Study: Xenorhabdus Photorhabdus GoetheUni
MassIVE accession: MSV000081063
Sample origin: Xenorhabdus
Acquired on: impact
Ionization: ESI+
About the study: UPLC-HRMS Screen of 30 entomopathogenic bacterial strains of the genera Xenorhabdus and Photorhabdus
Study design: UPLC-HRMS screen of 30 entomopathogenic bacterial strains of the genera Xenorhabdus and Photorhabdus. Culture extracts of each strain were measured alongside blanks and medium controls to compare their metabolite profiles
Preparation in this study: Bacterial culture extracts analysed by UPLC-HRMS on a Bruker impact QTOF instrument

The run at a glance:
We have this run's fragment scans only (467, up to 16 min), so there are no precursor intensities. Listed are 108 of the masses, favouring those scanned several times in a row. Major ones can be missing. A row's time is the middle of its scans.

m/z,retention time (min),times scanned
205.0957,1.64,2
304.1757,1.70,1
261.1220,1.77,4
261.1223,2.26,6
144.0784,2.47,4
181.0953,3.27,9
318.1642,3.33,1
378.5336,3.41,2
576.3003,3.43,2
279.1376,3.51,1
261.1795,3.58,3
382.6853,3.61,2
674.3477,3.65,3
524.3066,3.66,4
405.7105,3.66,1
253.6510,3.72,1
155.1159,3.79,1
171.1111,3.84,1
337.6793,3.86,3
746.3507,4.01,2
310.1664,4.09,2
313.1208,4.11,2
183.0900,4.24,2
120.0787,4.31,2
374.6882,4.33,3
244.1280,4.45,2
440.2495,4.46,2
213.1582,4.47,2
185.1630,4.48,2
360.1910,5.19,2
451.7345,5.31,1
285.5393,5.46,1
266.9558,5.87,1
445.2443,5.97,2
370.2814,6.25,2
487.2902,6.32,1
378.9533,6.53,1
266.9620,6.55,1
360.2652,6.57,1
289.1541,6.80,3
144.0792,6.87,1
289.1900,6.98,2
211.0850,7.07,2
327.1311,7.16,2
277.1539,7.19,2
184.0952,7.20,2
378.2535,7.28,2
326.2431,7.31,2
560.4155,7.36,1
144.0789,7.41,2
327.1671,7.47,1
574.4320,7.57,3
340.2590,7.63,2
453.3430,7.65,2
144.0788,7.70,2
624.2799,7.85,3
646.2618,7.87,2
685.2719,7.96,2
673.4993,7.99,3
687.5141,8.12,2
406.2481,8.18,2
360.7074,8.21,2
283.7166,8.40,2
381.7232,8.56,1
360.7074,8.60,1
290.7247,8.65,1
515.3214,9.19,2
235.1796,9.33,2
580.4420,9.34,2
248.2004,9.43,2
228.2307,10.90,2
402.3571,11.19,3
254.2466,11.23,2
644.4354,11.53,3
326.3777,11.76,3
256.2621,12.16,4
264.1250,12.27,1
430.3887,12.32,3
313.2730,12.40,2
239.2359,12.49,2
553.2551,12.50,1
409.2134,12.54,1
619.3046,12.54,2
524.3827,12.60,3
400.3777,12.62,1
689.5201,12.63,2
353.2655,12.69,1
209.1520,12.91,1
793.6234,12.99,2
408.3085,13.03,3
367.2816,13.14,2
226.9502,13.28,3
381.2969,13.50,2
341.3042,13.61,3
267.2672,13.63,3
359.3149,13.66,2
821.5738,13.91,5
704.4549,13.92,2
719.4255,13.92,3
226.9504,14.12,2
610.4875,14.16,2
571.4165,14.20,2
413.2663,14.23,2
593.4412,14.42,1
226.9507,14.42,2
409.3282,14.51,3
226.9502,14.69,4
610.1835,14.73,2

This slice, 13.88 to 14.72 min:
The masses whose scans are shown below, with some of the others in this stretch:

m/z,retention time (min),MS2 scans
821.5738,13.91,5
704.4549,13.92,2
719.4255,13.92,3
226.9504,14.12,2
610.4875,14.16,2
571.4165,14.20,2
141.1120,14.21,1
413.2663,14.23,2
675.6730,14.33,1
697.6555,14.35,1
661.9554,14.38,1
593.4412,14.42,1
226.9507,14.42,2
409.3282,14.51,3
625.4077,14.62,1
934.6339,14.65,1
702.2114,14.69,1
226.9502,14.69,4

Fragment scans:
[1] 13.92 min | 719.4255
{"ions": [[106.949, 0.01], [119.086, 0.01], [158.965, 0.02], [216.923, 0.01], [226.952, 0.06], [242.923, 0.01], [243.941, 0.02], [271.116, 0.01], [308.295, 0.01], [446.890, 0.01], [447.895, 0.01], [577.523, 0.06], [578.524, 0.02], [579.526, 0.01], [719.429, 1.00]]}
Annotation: Ion formula probably C42H64KO7+. Another ion of the same compound would help confirm this.

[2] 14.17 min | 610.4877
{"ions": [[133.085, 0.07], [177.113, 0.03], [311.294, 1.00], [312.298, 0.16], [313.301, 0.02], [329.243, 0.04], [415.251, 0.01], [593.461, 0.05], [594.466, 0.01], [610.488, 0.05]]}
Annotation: [M+NH4]+ of C32H64O9; a weak lead is CCCCCCCCCCCCCCCCCC(=O)OCCOCCOCCOCCOCCOCCOCCO or something close to it.
Peak assignments:
  610.488: C32H68NO9+ precursor
  593.461: C32H65O9+ (NH3 lost)
  329.243: C22H33O2+
  311.294: C20H39O2+

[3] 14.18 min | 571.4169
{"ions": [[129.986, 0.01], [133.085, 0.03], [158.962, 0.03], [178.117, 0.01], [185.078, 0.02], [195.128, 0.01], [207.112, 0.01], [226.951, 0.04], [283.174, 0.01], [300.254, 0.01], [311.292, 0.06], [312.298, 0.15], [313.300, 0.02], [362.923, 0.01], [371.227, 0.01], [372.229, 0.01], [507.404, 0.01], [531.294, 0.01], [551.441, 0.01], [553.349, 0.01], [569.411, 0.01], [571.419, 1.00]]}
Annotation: Likely formula C30H60O8 ([M+Na]+, ion C30H60NaO8+).
Structure candidates for C30H60O8 [M+Na]+, most likely first:
  CCCCCCCCCCCCCCCCCC(=O)OCCOCCOCCOCCOCCOCCO: 34%
  other: 66%
Peak assignments:
  571.419: C30H60NaO8+ precursor
  311.292: C20H39O2+
  283.174: C12H27O7+

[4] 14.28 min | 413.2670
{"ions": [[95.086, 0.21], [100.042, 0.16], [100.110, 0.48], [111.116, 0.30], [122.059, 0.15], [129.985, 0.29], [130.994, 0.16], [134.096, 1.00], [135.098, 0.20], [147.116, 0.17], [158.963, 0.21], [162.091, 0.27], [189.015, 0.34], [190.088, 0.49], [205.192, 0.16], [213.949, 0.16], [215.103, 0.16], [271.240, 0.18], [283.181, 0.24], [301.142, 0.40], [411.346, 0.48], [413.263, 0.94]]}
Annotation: Ion formula C24H38NaO4+; adduct and structure open. A better scan would help confirm this.

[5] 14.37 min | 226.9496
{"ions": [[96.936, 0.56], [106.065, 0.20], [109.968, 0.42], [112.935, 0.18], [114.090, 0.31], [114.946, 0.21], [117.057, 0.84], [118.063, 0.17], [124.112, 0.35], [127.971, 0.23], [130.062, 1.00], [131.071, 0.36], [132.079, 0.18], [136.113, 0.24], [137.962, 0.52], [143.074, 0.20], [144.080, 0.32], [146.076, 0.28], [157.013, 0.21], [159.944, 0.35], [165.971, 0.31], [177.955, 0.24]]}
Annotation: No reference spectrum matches. No confident formula.

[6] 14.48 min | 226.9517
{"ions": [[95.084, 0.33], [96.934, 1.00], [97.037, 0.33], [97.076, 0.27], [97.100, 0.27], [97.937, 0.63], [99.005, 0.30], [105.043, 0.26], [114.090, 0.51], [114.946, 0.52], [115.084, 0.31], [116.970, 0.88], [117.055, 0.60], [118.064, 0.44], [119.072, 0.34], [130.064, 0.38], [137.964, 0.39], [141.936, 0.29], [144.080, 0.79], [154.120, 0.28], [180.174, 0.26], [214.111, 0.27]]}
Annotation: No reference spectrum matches. No confident formula.

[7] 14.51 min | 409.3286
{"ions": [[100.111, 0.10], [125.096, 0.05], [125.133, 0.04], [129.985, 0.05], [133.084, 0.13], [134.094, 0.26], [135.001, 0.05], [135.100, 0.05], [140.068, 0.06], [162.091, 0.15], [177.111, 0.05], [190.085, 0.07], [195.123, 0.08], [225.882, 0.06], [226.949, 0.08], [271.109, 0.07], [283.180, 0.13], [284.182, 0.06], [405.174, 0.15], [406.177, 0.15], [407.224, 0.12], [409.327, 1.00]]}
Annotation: Ion formula probably C23H46NaO4+. Another ion of the same compound would help confirm this.

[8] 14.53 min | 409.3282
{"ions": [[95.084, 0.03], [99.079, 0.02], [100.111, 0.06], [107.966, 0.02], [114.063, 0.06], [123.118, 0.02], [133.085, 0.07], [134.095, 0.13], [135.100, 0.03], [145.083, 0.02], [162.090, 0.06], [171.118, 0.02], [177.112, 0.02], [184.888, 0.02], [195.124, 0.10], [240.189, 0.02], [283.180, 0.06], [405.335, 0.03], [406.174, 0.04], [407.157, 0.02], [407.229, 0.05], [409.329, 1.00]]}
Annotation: Ion formula C23H46NaO4+; adduct and structure open. Another ion of the same compound would help confirm this.

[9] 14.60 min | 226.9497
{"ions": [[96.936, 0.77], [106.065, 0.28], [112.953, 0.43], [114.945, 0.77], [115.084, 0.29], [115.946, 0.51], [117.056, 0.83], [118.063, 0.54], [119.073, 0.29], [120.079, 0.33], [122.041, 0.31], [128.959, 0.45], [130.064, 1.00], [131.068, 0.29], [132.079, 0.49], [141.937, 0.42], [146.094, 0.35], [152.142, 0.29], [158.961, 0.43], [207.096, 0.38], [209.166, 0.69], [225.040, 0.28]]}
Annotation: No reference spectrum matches. No confident formula.

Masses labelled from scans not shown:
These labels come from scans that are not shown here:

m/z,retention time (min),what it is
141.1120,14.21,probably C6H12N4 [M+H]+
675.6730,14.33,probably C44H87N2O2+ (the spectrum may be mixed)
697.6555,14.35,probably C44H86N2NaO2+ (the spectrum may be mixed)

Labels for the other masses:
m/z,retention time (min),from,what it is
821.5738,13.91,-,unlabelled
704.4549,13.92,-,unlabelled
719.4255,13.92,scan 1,tentatively C42H64KO7+
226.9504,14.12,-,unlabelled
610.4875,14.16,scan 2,"tentatively CCCCCCCCCCCCCCCCCC(=O)OCCOCCOCCOCCOCCOCCOCCO or an isomer, C32H64O9 [M+NH4]+, usually a lab contaminant"
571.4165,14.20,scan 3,probably C30H60O8 [M+Na]+
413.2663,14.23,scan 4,probably C24H38NaO4+
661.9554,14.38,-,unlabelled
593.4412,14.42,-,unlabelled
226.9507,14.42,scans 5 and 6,unlabelled
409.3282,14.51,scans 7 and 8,tentatively C23H46NaO4+
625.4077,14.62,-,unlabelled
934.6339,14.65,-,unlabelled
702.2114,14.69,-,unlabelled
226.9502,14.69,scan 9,unlabelled